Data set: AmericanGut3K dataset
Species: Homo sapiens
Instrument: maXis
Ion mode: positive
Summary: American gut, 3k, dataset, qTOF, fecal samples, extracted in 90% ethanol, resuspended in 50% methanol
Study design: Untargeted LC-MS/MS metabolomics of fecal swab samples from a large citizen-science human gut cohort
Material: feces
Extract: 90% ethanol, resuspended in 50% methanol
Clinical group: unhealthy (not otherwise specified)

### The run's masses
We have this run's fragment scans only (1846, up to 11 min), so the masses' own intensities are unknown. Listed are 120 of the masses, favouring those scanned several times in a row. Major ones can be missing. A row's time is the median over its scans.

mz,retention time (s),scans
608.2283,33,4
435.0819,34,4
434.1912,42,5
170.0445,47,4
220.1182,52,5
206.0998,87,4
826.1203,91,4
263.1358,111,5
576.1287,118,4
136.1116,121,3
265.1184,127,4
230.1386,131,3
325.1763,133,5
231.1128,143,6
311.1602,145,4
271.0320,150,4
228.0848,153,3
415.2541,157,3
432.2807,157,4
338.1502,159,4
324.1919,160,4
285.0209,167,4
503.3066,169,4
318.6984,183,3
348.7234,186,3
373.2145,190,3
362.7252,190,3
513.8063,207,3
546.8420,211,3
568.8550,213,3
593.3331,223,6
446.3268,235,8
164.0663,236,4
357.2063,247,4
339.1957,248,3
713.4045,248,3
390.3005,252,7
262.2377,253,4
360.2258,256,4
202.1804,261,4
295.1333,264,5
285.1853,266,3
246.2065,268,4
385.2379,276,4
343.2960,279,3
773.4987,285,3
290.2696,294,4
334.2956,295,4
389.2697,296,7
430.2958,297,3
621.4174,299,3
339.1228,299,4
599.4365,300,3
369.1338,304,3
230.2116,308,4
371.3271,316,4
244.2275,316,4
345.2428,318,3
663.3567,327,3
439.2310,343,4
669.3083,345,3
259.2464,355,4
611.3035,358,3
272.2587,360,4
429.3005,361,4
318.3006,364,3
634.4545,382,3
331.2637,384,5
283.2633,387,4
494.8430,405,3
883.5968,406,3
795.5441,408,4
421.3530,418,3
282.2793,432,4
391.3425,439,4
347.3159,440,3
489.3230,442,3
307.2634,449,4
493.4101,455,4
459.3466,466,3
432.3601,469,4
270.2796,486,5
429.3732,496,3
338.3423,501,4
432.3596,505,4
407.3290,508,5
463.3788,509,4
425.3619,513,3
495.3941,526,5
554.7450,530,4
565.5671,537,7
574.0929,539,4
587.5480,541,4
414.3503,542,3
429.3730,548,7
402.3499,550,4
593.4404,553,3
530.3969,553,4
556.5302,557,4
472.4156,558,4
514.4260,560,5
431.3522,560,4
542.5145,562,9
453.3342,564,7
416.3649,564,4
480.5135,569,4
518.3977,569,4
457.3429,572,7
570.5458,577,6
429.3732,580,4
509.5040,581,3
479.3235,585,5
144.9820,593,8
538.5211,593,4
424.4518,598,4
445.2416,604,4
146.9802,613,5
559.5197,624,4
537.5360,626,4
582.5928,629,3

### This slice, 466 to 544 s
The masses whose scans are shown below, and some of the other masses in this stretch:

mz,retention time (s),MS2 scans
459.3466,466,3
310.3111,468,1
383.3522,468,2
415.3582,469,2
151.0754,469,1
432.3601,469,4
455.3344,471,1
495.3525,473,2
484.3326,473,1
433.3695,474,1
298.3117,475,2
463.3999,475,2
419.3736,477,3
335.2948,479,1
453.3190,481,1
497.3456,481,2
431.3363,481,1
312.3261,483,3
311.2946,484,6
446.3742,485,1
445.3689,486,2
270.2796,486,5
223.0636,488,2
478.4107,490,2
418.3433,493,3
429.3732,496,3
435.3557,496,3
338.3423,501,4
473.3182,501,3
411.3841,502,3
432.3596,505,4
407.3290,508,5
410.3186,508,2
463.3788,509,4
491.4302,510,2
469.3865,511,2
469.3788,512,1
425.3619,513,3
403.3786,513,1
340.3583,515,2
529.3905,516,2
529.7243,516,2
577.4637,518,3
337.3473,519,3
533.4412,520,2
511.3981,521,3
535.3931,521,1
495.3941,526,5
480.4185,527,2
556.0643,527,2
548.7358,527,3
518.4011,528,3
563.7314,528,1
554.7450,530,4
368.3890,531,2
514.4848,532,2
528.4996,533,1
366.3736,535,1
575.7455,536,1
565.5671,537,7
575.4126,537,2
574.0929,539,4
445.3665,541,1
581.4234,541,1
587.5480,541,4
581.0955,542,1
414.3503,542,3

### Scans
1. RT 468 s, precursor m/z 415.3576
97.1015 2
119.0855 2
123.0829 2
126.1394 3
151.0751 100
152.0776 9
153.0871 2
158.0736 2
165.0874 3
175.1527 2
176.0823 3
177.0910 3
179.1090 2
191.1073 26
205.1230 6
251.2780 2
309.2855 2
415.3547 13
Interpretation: Tentative composition C28H47O2+. Likely class: Prenol lipids.
Candidates for C28H46O2 [M+H]+, with the chance of each:
CC(C)=CCCC(C)CCCC(C)CCCC1(C)CCc2cc(O)c(C)c(C)c2O1 (0.28)
CC(C)=CCCC(C)CCCC(C)CCCC1(C)CCc2c(C)c(O)cc(C)c2O1 (0.13)
not listed (0.59)
Annotated peaks:
151.0751 = C9H11O2+
191.1073 = C12H15O2+
205.1230 = C13H17O2+
415.3547 = C28H47O2+ precursor

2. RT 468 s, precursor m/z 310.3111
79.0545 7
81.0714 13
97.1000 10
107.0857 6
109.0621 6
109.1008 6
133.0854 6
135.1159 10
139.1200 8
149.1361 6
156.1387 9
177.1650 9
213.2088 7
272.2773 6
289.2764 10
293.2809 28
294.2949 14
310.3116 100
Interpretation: Tentative composition C20H40NO+.

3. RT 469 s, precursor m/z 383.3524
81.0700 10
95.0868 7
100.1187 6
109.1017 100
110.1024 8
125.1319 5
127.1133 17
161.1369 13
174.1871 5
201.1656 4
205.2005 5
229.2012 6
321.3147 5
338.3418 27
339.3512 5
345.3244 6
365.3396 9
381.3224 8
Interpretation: C24H47O3+; most likely C24H46O3 as [M+H]+. No structure assigned.
Annotated peaks:
81.0700 = C6H9+
109.1017 = C8H13+
125.1319 = C9H17+
321.3147 = C22H41O+ loss of C2H6O2

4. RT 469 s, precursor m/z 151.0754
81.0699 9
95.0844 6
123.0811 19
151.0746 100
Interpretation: C9H11O2+; most likely C9H10O2 as [M+H]+. No structure assigned.
Candidates for C9H10O2 [M+H]+, with the chance of each:
8-oxonona-2,4,6-trienal, CC(=O)C=CC=CC=CC=O (0.28)
3-methyl-5,6-dihydro-4H-1-benzofuran-2-one, CC1=C2CCCC=C2OC1=O (0.14)
6a-methyl-3,6-dihydro-2H-pentalene-1,5-dione, CC12CC(=O)C=C1CCC2=O (0.11)
not listed (0.47)
Annotated peaks:
81.0699 = C6H9+ loss of C3H2O2
123.0811 = C8H11O+ loss of CO
151.0746 = C9H11O2+ precursor

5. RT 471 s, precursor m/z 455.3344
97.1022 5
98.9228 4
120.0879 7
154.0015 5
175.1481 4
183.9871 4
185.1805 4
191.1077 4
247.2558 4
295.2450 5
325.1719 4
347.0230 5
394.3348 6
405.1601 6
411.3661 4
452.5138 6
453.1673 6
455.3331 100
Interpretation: Tentative composition C24H48NaO6+. Another ion of the same compound would help confirm this.

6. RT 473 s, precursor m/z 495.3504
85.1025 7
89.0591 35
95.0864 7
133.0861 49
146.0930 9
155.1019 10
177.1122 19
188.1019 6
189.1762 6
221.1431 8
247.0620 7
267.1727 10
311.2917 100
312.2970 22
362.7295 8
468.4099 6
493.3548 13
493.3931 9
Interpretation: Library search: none. Formula: undetermined. By mass alone: 133.0861 C6H13O3+, 89.0591 C4H9O2+.

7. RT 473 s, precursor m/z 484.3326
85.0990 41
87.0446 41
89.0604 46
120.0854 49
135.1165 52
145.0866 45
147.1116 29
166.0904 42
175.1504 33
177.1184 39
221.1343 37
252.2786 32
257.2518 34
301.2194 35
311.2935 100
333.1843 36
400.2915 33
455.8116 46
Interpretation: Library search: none. Formula: undetermined. By mass alone: 135.1165 C10H15+, 89.0604 C4H9O2+, 87.0446 C4H7O2+.

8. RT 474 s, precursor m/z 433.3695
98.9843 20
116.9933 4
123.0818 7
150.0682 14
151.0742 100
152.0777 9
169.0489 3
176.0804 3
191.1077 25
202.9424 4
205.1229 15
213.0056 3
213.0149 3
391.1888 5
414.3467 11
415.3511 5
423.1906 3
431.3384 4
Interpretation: Tentative composition C28H49O3+. A better scan would help confirm this.

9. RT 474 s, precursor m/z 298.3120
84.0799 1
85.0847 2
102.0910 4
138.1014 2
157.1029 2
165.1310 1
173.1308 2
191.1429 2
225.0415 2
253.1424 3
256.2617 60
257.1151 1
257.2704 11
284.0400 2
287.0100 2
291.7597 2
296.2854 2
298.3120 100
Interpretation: Composition C19H40NO+; not identified further. A better scan would help confirm this.

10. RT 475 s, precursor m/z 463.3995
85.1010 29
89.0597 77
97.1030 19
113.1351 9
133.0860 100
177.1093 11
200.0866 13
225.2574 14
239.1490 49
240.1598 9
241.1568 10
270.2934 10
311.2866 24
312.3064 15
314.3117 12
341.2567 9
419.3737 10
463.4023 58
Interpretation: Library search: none. Formula candidates: C26H55O6+, score 0.34. By mass alone: 133.0860 C6H13O3+, 89.0597 C4H9O2+, 85.1010 C6H13+.

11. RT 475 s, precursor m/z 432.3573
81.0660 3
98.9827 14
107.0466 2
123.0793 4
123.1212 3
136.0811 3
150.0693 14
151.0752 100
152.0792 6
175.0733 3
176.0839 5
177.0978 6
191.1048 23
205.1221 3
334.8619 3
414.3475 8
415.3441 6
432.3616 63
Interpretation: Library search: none. Formula candidates: C26H46N3O2+, score 0.44.

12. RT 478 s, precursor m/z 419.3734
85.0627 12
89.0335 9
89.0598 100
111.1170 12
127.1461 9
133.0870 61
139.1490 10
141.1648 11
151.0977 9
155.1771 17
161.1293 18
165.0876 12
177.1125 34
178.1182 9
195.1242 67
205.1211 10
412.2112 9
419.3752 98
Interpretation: Tentative composition C24H51O5+.

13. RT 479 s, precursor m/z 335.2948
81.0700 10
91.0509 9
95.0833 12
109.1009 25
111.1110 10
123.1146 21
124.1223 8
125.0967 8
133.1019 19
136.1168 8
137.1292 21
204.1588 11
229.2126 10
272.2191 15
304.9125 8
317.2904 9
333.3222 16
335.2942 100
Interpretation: Composition C22H39O2+; not identified further.

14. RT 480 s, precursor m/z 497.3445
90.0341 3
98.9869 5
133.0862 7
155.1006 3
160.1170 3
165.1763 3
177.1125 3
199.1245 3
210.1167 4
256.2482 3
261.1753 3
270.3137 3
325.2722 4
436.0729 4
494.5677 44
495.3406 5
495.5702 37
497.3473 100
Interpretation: Tentative composition C26H50NaO7+. Another ion of the same compound would help confirm this.

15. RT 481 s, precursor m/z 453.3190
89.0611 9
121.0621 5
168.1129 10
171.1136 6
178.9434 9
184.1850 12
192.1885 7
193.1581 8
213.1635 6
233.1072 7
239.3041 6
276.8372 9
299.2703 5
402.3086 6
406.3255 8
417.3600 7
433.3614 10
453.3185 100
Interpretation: Tentative composition C26H45O6+. A better scan would help confirm this.

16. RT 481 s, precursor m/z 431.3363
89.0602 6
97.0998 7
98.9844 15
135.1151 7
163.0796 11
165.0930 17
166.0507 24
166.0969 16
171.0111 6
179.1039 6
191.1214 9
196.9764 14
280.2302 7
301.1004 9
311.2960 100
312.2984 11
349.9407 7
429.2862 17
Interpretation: Tentative composition C24H47O6+. Much of the strong signal is not assigned to this ion.

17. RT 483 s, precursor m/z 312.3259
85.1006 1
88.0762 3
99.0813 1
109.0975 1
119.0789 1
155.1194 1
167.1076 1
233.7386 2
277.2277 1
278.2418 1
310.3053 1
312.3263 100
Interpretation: Tentative composition C20H42NO+.

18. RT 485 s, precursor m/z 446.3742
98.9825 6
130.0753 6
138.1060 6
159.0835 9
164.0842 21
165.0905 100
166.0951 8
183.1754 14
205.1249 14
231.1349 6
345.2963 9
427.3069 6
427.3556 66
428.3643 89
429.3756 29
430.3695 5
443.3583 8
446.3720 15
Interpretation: Tentative composition C27H48N3O2+.
Annotated peaks:
165.0905 = C10H13O2+
427.3556 = C27H45N3O+•
428.3643 = C27H46N3O+ loss of H2O
446.3720 = C27H48N3O2+ precursor

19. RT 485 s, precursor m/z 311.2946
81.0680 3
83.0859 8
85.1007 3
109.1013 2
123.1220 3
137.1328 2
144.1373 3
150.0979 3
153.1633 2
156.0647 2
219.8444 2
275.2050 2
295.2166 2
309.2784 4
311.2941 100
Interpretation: C20H39O2+; most likely C20H38O2 as [M+H]+. No structure assigned.

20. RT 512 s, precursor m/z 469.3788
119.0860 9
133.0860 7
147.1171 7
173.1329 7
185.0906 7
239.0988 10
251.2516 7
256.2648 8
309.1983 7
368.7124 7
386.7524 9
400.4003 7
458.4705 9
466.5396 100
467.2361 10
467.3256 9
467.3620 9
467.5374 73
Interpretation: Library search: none. Formula: undetermined. By mass alone: 173.1329 C13H17+, 147.1171 C11H15+, 133.0860 C6H13O3+, 119.0860 C9H11+.

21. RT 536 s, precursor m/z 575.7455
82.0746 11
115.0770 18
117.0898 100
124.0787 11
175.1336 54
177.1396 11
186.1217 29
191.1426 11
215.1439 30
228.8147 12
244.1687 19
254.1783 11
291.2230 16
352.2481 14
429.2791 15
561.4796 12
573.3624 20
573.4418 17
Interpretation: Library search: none. Formula: undetermined.

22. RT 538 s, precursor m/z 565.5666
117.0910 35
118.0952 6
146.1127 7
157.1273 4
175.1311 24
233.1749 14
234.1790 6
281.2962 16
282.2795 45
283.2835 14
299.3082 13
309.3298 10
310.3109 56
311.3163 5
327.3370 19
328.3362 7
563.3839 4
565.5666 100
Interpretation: [M+H]+ of C36H72N2O2; probably N-[2-(hexadecanoylamino)ethyl]octadecanamide, CCCCCCCCCCCCCCCCCC(=O)NCCNC(=O)CCCCCCCCCCCCCCC or a near isomer.
Annotated peaks:
117.0910 = C6H13O2+
281.2962 = C18H37N2+
282.2795 = C18H36NO+
310.3109 = C20H40NO+
327.3370 = C20H43N2O+
565.5666 = C36H73N2O2+ precursor

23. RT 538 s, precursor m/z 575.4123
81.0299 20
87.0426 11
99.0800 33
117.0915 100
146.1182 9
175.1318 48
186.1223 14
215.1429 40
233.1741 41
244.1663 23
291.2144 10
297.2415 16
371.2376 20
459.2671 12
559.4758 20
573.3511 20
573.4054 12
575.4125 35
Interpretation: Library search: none. Formula: undetermined. By mass alone: 146.1182 C7H16NO2+, 117.0915 C6H13O2+.

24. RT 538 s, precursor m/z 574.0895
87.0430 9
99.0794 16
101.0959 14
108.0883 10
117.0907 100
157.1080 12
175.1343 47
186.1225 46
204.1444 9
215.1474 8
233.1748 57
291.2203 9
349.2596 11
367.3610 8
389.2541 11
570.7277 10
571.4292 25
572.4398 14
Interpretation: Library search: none. Formula: undetermined. By mass alone: 157.1080 C6H13N4O+, 117.0907 C6H13O2+, 101.0959 C6H13O+.

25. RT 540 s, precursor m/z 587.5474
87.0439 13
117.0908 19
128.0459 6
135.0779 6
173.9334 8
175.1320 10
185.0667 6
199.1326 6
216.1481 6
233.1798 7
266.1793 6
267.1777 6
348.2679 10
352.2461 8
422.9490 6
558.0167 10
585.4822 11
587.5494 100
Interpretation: Comes out with scan 22, and the two masses fit one molecule, C36H72N2O2, as [M+H]+ there and [M+Na]+ here. So this ion is probably C36H72N2NaO2+.

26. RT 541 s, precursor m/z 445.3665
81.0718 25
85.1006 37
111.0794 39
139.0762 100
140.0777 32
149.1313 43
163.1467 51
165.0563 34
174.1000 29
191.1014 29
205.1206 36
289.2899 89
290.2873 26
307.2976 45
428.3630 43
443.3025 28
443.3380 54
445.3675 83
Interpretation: Composition C29H49O3+; not identified further. A better scan would help confirm this.

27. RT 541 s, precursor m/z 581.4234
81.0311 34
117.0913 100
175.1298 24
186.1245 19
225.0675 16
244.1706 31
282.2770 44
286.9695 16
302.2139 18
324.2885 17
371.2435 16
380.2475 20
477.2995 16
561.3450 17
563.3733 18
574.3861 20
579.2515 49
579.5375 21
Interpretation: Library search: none. Formula: undetermined. By mass alone: 117.0913 C6H13O2+.

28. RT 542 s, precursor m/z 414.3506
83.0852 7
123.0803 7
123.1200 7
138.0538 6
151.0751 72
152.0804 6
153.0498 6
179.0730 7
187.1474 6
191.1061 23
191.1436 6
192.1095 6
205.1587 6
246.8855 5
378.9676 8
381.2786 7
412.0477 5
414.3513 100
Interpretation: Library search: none. Formula: undetermined. By mass alone: 123.0803 C8H11O+, 83.0852 C6H11+.

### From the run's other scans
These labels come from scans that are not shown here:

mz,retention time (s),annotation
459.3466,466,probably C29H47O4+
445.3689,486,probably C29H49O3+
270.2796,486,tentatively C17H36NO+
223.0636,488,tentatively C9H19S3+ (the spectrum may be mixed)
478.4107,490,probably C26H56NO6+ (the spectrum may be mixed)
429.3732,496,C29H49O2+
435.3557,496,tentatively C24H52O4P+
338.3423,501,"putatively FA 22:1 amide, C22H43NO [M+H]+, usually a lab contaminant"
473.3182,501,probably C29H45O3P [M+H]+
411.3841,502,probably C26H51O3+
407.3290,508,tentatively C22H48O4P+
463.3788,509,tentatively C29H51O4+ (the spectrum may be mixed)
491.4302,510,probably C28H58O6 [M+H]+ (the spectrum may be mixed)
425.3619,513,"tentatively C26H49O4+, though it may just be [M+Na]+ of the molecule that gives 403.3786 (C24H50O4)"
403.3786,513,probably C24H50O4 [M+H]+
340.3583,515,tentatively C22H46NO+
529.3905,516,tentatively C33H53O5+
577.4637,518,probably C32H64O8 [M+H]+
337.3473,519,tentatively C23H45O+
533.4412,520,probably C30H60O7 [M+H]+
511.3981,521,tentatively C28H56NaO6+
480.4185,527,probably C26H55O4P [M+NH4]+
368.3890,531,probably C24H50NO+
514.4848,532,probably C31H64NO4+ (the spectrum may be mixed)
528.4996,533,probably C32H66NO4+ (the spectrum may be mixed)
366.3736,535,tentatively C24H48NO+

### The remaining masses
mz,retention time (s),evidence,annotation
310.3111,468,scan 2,tentatively C20H40NO+
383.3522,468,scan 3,probably C24H46O3 [M+H]+
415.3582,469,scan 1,tentatively C28H47O2+
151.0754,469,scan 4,probably C9H10O2 [M+H]+
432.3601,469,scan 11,no label
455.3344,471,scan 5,tentatively C24H48NaO6+
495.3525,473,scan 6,no label
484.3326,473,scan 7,no label
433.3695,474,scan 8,tentatively C28H49O3+
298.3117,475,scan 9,probably C19H40NO+
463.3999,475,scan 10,no label
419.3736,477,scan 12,tentatively C24H51O5+
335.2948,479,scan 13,probably C22H39O2+
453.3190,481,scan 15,tentatively C26H45O6+
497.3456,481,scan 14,tentatively C26H50NaO7+
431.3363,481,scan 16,tentatively C24H47O6+ (the spectrum may be mixed)
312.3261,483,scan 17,tentatively C20H42NO+
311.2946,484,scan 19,probably C20H38O2 [M+H]+
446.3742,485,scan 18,tentatively C27H48N3O2+
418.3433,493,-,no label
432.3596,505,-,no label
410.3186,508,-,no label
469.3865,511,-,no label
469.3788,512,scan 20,no label
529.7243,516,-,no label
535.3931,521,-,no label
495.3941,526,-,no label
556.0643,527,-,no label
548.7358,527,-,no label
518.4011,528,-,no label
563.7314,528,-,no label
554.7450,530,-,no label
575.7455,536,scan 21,no label
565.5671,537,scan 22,"likely N-[2-(hexadecanoylamino)ethyl]octadecanamide or an isomer, C36H72N2O2 [M+H]+, usually a lab contaminant"
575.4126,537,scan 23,no label
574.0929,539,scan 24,no label
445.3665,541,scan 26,probably C29H49O3+
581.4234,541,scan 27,no label
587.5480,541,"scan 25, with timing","probably [M+Na]+ of the molecule that gives 565.5671 (likely N-[2-(hexadecanoylamino)ethyl]octadecanamide or an isomer), usually a lab contaminant"
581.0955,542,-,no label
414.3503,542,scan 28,no label

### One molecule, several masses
- At 537 s, 2 masses probably come from one molecule, likely N-[2-(hexadecanoylamino)ethyl]octadecanamide or an isomer (C36H72N2O2), usually a lab contaminant: 565.5671 [M+H]+ and 587.5480 [M+Na]+.